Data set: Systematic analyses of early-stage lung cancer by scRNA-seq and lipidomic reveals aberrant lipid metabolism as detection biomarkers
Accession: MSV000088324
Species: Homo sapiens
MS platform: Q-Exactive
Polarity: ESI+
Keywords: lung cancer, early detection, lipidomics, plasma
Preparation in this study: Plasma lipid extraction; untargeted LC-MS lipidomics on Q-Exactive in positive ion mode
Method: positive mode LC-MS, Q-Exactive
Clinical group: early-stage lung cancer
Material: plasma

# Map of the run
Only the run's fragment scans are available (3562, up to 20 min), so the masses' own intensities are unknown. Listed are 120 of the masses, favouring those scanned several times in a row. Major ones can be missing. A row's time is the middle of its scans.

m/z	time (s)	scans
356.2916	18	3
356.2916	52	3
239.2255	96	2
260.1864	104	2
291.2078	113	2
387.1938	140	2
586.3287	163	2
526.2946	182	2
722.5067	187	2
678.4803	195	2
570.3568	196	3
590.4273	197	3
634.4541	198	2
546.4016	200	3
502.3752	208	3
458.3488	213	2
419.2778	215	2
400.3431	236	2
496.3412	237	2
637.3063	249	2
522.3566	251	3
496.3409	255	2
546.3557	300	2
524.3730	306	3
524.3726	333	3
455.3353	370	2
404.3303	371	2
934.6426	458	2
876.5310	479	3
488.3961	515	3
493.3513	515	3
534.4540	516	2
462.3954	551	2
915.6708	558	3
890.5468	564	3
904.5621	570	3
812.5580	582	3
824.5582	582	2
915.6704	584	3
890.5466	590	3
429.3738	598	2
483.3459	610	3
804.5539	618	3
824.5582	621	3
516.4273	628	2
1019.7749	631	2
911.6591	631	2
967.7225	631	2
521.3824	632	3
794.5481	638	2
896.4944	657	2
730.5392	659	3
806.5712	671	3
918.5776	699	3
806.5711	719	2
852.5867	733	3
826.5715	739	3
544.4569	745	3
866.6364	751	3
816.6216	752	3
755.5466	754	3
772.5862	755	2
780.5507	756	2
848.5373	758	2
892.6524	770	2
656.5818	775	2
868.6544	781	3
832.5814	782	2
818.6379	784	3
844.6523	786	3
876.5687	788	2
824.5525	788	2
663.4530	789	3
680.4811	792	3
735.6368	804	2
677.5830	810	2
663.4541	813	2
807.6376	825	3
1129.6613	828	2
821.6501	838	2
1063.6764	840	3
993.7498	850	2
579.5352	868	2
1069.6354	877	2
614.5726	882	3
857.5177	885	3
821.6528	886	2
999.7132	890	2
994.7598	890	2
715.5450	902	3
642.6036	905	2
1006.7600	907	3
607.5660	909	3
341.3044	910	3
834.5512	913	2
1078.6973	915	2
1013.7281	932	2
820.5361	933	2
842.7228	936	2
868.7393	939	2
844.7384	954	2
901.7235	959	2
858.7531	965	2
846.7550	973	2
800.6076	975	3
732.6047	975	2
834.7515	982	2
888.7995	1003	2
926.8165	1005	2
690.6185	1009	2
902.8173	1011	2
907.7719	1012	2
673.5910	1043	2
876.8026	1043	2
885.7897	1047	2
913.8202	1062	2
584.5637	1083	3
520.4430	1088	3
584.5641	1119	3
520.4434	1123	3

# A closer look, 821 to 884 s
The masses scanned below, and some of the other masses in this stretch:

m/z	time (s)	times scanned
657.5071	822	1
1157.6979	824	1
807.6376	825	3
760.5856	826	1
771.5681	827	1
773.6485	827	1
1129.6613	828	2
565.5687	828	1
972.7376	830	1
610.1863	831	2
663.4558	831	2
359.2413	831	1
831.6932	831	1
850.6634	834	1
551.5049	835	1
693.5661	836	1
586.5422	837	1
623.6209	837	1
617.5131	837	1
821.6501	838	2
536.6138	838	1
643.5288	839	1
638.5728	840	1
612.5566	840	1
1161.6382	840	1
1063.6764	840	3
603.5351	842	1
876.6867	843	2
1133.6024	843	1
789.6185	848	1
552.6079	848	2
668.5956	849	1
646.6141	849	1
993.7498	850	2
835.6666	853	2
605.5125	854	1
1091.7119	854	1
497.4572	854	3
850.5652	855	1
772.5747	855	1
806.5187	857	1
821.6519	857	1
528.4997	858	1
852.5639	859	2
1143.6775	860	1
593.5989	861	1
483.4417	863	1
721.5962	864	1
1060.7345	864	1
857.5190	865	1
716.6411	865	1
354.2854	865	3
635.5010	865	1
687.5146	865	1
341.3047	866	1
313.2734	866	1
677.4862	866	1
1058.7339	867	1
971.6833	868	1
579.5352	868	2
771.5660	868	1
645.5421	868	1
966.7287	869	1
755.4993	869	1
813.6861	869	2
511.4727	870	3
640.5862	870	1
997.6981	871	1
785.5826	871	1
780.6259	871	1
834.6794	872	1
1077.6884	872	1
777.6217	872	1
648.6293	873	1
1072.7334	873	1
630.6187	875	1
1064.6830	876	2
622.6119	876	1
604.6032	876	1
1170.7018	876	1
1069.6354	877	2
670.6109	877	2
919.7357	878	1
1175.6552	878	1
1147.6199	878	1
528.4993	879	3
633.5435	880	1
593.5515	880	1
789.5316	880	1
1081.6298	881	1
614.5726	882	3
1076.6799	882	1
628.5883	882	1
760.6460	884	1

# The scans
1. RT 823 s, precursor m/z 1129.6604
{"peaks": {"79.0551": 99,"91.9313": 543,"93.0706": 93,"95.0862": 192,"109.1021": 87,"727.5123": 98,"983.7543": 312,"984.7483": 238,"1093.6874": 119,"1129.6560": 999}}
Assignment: Losses from the precursor: HCl to 1093.6874. By mass alone: 109.1021 C8H13+, 95.0862 C7H11+, 93.0706 C7H9+, 79.0551 C6H7+. No formula scored well. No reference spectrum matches.

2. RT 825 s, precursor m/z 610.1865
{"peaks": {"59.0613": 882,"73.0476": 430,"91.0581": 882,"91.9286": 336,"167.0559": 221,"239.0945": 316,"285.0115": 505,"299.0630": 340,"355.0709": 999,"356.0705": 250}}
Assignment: Reads as siloxane background ion.

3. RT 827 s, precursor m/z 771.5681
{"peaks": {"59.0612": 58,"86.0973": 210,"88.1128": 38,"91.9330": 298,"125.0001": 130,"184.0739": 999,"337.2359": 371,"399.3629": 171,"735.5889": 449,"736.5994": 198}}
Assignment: By mass alone: 86.0973 C5H12N+, 59.0612 C2H7N2+. No formula scored well. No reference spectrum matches.

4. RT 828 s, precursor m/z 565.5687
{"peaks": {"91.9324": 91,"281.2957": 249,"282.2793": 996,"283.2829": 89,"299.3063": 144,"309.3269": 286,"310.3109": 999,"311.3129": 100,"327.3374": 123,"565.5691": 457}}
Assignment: [M+H]+ of C36H72N2O2; probably N-[2-(hexadecanoylamino)ethyl]octadecanamide, CCCCCCCCCCCCCCCCCC(=O)NCCNC(=O)CCCCCCCCCCCCCCC or a near isomer. Class: Fatty Acyls.
Peak assignments: 565.5691: C36H73N2O2+ (precursor); 327.3374: C20H43N2O+; 310.3109: C20H40NO+; 309.3269: C20H41N2+; 299.3063: C18H39N2O+; 282.2793: C18H36NO+; 281.2957: C18H37N2+

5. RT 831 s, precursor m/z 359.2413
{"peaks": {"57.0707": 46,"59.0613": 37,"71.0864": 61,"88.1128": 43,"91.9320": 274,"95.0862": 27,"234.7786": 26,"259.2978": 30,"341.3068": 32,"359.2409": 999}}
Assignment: Ion formula C17H36NaO6+; adduct and structure open. Another ion of the same compound would help confirm this.

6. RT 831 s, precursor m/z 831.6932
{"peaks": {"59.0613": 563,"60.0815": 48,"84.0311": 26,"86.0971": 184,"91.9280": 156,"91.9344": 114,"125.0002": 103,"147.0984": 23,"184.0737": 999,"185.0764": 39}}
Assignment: Ion formula probably C47H96N2O7P+.
Peak assignments: 184.0737: C5H15NO4P+; 125.0002: C2H6O4P+; 86.0971: C5H12N+; 60.0815: C3H10N+; 59.0613: C2H7N2+

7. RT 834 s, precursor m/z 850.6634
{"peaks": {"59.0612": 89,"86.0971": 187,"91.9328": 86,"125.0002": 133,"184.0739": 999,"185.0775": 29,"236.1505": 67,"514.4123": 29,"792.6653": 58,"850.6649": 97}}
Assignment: Ion formula probably C50H93NO7P+.
Peak assignments: 850.6649: C50H93NO7P+ (precursor); 792.6653: C48H91NO5P+; 184.0739: C5H15NO4P+; 125.0002: C2H6O4P+; 86.0971: C5H12N+

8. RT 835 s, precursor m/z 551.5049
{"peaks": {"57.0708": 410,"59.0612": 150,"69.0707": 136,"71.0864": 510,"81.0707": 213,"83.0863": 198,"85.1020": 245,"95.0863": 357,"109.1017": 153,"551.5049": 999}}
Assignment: Ion formula probably C35H67O4+.
Peak assignments: 551.5049: C35H67O4+ (precursor); 109.1017: C8H13+; 95.0863: C7H11+; 85.1020: C6H13+; 83.0863: C6H11+; 81.0707: C6H9+; 71.0864: C5H11+; 69.0707: C5H9+; 57.0708: C4H9+

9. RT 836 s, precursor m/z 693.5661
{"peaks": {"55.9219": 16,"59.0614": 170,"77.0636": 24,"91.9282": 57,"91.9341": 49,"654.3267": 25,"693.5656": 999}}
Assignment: Ion formula C40H78NaO7+; adduct and structure open. Another ion of the same compound would help confirm this.

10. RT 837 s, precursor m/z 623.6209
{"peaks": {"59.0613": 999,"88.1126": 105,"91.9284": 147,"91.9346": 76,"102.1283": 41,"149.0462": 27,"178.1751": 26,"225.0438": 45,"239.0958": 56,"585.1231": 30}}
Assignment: By mass alone: 88.1126 C5H14N+, 59.0613 C2H7N2+. No formula scored well. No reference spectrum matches.

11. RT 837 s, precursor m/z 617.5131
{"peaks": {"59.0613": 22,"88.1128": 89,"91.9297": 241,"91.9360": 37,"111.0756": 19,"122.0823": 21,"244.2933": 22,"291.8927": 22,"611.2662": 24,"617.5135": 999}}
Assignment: Ion formula C37H70NaO5+; adduct and structure open. Another ion of the same compound would help confirm this.

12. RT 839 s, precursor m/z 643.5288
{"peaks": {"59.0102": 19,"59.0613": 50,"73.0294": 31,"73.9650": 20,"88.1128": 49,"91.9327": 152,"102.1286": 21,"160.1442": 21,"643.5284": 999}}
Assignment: Ion formula C39H72NaO5+; adduct and structure open. Another ion of the same compound would help confirm this.

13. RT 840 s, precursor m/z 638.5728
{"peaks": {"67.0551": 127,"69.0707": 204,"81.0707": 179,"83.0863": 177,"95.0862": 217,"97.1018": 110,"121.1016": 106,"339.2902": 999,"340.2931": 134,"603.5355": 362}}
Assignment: DG 18:1_18:1, C39H72O5, [M+NH4]+; diacylglycerol by its class-specific fragments. Double-bond positions are not determined.
Peak assignments: 603.5355: C39H71O4+; 339.2902: C21H39O3+; 121.1016: C9H13+; 97.1018: C7H13+; 95.0862: C7H11+; 83.0863: C6H11+; 81.0707: C6H9+; 69.0707: C5H9+; 67.0551: C5H7+

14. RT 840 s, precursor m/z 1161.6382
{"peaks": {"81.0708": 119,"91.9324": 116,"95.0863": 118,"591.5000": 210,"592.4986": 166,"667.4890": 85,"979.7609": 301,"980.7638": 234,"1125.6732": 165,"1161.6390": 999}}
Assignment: By mass alone: 95.0863 C7H11+, 81.0708 C6H9+. No formula scored well. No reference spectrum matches.

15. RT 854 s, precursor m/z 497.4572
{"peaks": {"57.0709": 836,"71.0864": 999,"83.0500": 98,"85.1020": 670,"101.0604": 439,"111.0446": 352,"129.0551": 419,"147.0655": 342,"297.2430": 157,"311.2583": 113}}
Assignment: Ion formula C31H61O4+; adduct and structure open. Class: Fatty Acyls.
Peak assignments: 311.2583: C19H35O3+; 297.2430: C18H33O3+; 147.0655: C6H11O4+; 129.0551: C6H9O3+; 111.0446: C6H7O2+; 101.0604: C5H9O2+; 85.1020: C6H13+; 83.0500: C5H7O+; 71.0864: C5H11+; 57.0709: C4H9+

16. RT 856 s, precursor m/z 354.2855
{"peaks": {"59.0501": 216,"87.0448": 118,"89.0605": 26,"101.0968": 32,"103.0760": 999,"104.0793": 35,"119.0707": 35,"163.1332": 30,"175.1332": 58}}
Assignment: Likely formula C17H36O6 ([M+NH4]+, ion C17H40NO6+). Class: Organooxygen compounds.
Structure candidates for C17H36O6 [M+NH4]+, most likely first: CCCCOCCOCCOCOCCOCCOCCCC, p=0.42; other, p=0.58
Peak assignments: 175.1332: C9H19O3+; 103.0760: C5H11O2+; 87.0448: C4H7O2+; 59.0501: C3H7O+

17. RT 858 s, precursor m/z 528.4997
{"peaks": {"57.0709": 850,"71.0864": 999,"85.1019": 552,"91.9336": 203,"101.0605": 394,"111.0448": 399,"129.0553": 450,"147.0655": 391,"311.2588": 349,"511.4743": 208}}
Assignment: Ion formula C32H66NO4+; adduct and structure open. Class: Fatty Acyls.
Peak assignments: 511.4743: C32H63O4+; 147.0655: C6H11O4+; 129.0553: C6H9O3+; 111.0448: C6H7O2+; 101.0605: C5H9O2+; 85.1019: C6H13+; 71.0864: C5H11+; 57.0709: C4H9+

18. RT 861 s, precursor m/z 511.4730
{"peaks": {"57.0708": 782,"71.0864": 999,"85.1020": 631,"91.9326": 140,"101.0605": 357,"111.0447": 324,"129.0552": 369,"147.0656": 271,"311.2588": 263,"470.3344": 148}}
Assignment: Ion formula C32H63O4+; adduct and structure open. Class: Fatty Acyls.
Peak assignments: 311.2588: C19H35O3+; 147.0656: C6H11O4+; 129.0552: C6H9O3+; 111.0447: C6H7O2+; 101.0605: C5H9O2+; 85.1020: C6H13+; 71.0864: C5H11+; 57.0708: C4H9+

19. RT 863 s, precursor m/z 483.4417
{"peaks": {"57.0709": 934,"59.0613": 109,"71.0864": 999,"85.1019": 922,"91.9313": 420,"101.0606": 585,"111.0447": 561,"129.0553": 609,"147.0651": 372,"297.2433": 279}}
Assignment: Likely formula C30H58O4 ([M+H]+, ion C30H59O4+). Class: Fatty Acyls.
Structure candidates for C30H58O4 [M+H]+, most likely first: bis(10-methylundecyl) hexanedioate, CC(C)CCCCCCCCCOC(=O)CCCCC(=O)OCCCCCCCCCC(C)C, p=0.24; didodecyl hexanedioate, CCCCCCCCCCCCOC(=O)CCCCC(=O)OCCCCCCCCCCCC, p=0.09; bis(2-ethyldecyl) hexanedioate, CCCCCCCCC(CC)COC(=O)CCCCC(=O)OCC(CC)CCCCCCCC, p=0.05; bis(2-butyloctyl) hexanedioate, CCCCCCC(CCCC)COC(=O)CCCCC(=O)OCC(CCCC)CCCCCC, p=0.04; other, p=0.58
Peak assignments: 297.2433: C18H33O3+; 147.0651: C6H11O4+; 129.0553: C6H9O3+; 111.0447: C6H7O2+; 101.0606: C5H9O2+; 85.1019: C6H13+; 71.0864: C5H11+; 57.0709: C4H9+

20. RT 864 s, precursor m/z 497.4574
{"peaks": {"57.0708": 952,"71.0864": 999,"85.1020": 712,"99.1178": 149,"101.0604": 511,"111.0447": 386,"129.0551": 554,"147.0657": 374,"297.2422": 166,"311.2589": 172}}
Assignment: Ion formula C31H61O4+; adduct and structure open. Class: Fatty Acyls.
Peak assignments: 311.2589: C19H35O3+; 297.2422: C18H33O3+; 147.0657: C6H11O4+; 129.0551: C6H9O3+; 111.0447: C6H7O2+; 101.0604: C5H9O2+; 99.1178: C7H15+; 85.1020: C6H13+; 71.0864: C5H11+; 57.0708: C4H9+

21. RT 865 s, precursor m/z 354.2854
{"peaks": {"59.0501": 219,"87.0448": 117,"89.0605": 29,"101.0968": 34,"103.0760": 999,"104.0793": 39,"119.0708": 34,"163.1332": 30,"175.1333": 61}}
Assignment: Likely formula C17H36O6 ([M+NH4]+, ion C17H40NO6+). Class: Organooxygen compounds.
Structure candidates for C17H36O6 [M+NH4]+, most likely first: CCCCOCCOCCOCOCCOCCOCCCC, p=0.42; other, p=0.58
Peak assignments: 175.1333: C9H19O3+; 103.0760: C5H11O2+; 87.0448: C4H7O2+; 59.0501: C3H7O+

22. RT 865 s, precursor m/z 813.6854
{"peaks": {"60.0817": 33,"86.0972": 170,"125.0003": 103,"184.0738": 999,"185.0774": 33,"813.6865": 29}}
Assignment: Level 3: SM 42:2;O2 | C47H93N2O6P | [M+H]+. Sum composition; the individual chains are not resolved.
Peak assignments: 813.6865: C47H94N2O6P+ (precursor); 184.0738: C5H15NO4P+; 125.0003: C2H6O4P+; 86.0972: C5H12N+

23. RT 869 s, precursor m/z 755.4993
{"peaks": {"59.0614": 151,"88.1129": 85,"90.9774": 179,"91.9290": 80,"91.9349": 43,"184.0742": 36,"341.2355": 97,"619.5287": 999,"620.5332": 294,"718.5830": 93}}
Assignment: By mass alone: 88.1129 C5H14N+, 59.0614 C2H7N2+. No formula scored well. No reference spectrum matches.

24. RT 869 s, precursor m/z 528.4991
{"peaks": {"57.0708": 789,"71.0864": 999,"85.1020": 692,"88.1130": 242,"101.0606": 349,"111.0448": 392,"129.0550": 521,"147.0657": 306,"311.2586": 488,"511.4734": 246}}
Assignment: Ion formula C32H66NO4+; adduct and structure open. Class: Fatty Acyls.
Peak assignments: 511.4734: C32H63O4+; 147.0657: C6H11O4+; 129.0550: C6H9O3+; 111.0448: C6H7O2+; 101.0606: C5H9O2+; 85.1020: C6H13+; 71.0864: C5H11+; 57.0708: C4H9+

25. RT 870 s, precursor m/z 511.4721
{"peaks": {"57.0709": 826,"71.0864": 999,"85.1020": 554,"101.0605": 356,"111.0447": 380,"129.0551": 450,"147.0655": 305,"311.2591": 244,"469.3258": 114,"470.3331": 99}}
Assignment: Ion formula C32H63O4+; adduct and structure open. Class: Fatty Acyls.
Peak assignments: 311.2591: C19H35O3+; 147.0655: C6H11O4+; 129.0551: C6H9O3+; 111.0447: C6H7O2+; 101.0605: C5H9O2+; 85.1020: C6H13+; 71.0864: C5H11+; 57.0709: C4H9+

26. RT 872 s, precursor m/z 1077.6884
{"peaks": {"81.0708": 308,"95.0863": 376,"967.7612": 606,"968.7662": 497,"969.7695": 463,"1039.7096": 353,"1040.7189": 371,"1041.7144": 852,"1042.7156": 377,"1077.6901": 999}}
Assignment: Losses from the precursor: HCl to 1041.7144. By mass alone: 95.0863 C7H11+, 81.0708 C6H9+. No formula scored well. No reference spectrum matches.

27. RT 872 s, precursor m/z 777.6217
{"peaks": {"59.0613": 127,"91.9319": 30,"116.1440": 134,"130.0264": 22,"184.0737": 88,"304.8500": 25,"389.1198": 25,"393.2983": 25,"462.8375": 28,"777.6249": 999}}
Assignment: By mass alone: 116.1440 C7H18N+, 59.0613 C2H7N2+. No formula scored well. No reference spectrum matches.

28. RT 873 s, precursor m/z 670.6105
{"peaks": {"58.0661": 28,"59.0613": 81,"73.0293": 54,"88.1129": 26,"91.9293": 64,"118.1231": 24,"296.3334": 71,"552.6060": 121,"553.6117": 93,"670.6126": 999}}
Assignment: Ion formula C42H81NNaO3+; adduct and structure open. Another ion of the same compound would help confirm this.

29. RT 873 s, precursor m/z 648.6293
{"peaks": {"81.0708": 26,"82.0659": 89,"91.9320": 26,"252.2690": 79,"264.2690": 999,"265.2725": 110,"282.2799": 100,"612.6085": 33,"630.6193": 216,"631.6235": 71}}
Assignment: The fragments point to ceramide: Cer 18:1;O2/24:1, C42H81NO3, [M+H]+.
Peak assignments: 630.6193: C42H80NO2+; 282.2799: C18H36NO+; 264.2690: C18H34N+; 252.2690: C17H34N+; 82.0659: C5H8N+

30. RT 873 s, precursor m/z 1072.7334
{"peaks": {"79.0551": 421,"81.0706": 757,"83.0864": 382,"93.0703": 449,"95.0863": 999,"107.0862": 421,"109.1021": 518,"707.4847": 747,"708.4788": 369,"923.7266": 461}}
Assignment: By mass alone: 109.1021 C8H13+, 107.0862 C8H11+, 95.0863 C7H11+, 93.0703 C7H9+, 83.0864 C6H11+, 81.0706 C6H9+, 79.0551 C6H7+. No formula scored well. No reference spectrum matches.

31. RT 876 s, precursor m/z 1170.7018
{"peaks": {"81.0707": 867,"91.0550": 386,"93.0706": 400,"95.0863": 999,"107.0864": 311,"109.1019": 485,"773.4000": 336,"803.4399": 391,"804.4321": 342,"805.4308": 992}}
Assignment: By mass alone: 109.1019 C8H13+, 107.0864 C8H11+, 95.0863 C7H11+, 93.0706 C7H9+, 91.0550 C7H7+, 81.0707 C6H9+. No formula scored well. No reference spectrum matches.

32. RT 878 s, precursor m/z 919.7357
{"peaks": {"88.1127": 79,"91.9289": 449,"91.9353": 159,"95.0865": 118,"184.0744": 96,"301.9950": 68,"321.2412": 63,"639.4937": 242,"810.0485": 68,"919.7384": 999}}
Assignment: Ion formula probably C57H100NaO7+. This scan alone may not settle the call.

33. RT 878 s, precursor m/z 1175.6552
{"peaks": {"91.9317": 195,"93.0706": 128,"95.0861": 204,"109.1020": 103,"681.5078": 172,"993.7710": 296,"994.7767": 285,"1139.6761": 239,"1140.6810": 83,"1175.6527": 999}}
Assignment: By mass alone: 109.1020 C8H13+, 95.0861 C7H11+, 93.0706 C7H9+. No formula scored well. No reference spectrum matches.

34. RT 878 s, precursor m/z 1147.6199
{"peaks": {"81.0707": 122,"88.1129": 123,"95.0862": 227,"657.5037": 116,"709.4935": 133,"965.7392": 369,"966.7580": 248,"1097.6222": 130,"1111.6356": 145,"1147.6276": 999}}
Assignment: By mass alone: 95.0862 C7H11+, 88.1129 C5H14N+, 81.0707 C6H9+. No formula scored well. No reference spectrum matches.

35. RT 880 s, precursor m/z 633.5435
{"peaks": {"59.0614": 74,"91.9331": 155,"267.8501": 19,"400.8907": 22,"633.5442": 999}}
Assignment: Ion formula C38H74NaO5+; adduct and structure open. Another ion of the same compound would help confirm this.

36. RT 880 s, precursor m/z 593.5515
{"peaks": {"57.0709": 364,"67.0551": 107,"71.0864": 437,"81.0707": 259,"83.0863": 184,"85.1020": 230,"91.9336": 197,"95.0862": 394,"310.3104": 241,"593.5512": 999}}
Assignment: Ion formula probably C38H73O4+.
Peak assignments: 593.5512: C38H73O4+ (precursor); 95.0862: C7H11+; 85.1020: C6H13+; 83.0863: C6H11+; 81.0707: C6H9+; 71.0864: C5H11+; 67.0551: C5H7+; 57.0709: C4H9+

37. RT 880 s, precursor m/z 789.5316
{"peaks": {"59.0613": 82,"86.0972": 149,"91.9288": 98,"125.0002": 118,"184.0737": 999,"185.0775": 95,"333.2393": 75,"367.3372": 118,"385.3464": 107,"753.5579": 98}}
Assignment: By mass alone: 86.0972 C5H12N+, 59.0613 C2H7N2+. No formula scored well. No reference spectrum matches.

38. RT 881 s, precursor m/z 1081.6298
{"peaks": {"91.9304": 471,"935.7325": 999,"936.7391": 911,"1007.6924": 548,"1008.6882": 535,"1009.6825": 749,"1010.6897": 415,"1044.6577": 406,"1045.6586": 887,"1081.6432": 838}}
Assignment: Losses from the precursor: HCl to 1045.6586. No formula scored well. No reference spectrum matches.

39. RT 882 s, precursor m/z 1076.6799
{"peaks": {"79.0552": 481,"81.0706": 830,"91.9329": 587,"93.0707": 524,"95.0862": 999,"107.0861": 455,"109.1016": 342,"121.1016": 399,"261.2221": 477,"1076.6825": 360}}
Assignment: By mass alone: 121.1016 C9H13+, 109.1016 C8H13+, 107.0861 C8H11+, 95.0862 C7H11+, 93.0707 C7H9+, 81.0706 C6H9+, 79.0552 C6H7+. No formula scored well. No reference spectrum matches.

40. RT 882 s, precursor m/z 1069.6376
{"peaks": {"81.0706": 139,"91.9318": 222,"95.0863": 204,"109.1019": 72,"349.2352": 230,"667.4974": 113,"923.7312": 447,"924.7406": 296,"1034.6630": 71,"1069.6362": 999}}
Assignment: By mass alone: 109.1019 C8H13+, 95.0863 C7H11+, 81.0706 C6H9+. No formula scored well. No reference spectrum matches.

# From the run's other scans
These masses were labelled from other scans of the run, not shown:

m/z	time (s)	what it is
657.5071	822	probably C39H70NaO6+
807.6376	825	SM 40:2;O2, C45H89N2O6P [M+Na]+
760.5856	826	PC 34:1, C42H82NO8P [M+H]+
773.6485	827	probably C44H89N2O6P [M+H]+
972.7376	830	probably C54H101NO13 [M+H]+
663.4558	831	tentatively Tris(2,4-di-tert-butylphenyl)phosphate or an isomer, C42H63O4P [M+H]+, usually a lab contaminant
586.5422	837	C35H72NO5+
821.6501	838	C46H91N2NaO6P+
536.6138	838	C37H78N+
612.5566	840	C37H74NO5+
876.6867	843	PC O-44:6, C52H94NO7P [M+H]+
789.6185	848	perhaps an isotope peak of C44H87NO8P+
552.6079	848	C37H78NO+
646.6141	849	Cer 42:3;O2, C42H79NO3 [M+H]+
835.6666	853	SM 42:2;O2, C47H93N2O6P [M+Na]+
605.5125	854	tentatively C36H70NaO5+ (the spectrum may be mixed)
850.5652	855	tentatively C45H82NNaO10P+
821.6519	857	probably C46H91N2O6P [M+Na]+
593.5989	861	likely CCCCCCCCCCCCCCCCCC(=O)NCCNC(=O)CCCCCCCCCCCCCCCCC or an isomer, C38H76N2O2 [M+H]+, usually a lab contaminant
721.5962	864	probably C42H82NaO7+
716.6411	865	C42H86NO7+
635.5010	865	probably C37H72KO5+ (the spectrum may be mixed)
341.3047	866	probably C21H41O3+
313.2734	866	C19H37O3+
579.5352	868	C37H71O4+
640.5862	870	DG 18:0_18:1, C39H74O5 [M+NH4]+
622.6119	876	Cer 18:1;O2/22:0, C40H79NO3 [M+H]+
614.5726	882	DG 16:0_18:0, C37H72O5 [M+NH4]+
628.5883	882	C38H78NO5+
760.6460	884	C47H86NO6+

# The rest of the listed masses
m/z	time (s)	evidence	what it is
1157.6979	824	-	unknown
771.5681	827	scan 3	unknown
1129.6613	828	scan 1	unknown
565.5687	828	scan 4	likely N-[2-(hexadecanoylamino)ethyl]octadecanamide or an isomer, C36H72N2O2 [M+H]+, usually a lab contaminant
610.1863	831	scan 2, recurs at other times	probably a siloxane background ion (perhaps background, or a peak's tail)
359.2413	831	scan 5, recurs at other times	probably C17H36NaO6+ (perhaps background, or a peak's tail)
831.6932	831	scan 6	tentatively C47H96N2O7P+
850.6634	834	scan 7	tentatively C50H93NO7P+
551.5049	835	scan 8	tentatively C35H67O4+
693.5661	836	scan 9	probably C40H78NaO7+
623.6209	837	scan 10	unknown
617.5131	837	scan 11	probably C37H70NaO5+
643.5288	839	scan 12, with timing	probably [M+Na]+ of the molecule that gives 638.5728 (DG 18:1_18:1)
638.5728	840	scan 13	DG 18:1_18:1, C39H72O5 [M+NH4]+
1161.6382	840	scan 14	unknown
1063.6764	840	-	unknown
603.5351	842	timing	probably [M+H-H2O]+ of the molecule that gives 638.5728 (DG 18:1_18:1)
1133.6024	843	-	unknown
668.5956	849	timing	probably [M+Na]+ of the molecule that gives 646.6141 (Cer 42:3;O2)
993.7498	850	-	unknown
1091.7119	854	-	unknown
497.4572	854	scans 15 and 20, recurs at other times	C31H61O4+ (perhaps background, or a peak's tail)
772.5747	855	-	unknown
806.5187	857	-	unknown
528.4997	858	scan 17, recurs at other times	C32H66NO4+ (perhaps background, or a peak's tail)
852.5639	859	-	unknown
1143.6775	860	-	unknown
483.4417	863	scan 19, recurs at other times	probably C30H58O4 [M+H]+ (perhaps background, or a peak's tail)
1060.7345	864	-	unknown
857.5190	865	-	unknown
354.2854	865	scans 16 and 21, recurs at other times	probably C17H36O6 [M+NH4]+ (perhaps background, or a peak's tail)
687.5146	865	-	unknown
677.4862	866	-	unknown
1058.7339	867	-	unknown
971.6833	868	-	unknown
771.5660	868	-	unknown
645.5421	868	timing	probably [M+Na]+ of the molecule that gives 640.5862 (DG 18:0_18:1)
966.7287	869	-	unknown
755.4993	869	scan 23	unknown
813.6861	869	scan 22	SM 42:2;O2, C47H93N2O6P [M+H]+
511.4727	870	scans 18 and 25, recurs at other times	C32H63O4+ (perhaps background, or a peak's tail)
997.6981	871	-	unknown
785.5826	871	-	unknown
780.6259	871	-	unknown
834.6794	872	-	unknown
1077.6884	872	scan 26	unknown
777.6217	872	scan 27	unknown
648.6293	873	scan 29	Cer 18:1;O2/24:1, C42H81NO3 [M+H]+
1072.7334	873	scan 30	unknown
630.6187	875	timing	probably [M+H-H2O]+ of the molecule that gives 648.6293 (Cer 18:1;O2/24:1)
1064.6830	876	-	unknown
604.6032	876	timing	probably [M+H-H2O]+ of the molecule that gives 622.6119 (Cer 18:1;O2/22:0)
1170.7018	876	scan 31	unknown
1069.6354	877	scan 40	unknown
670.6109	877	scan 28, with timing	probably [M+Na]+ of the molecule that gives 648.6293 (Cer 18:1;O2/24:1)
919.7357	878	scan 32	tentatively C57H100NaO7+
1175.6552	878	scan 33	unknown
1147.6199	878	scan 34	unknown
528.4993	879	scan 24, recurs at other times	C32H66NO4+ (perhaps background, or a peak's tail)
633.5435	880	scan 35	probably C38H74NaO5+
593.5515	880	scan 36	tentatively C38H73O4+
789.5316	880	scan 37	unknown
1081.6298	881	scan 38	unknown
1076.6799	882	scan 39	unknown

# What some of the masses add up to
- At 840 s, 3 masses probably come from one molecule, DG 18:1_18:1 (C39H72O5): 638.5728 [M+NH4]+, 643.5288 [M+Na]+ and 603.5351 [M+H-H2O]+.
- At 849 s, 2 masses probably come from one molecule, Cer 42:3;O2 (C42H79NO3): 646.6141 [M+H]+ and 668.5956 [M+Na]+.
- At 870 s, 2 masses probably come from one molecule, DG 18:0_18:1 (C39H74O5): 640.5862 [M+NH4]+ and 645.5421 [M+Na]+.
- At 873 s, 3 masses probably come from one molecule, Cer 18:1;O2/24:1 (C42H81NO3): 648.6293 [M+H]+, 670.6109 [M+Na]+ and 630.6187 [M+H-H2O]+.
- At 876 s, 2 masses probably come from one molecule, Cer 18:1;O2/22:0 (C40H79NO3): 622.6119 [M+H]+ and 604.6032 [M+H-H2O]+.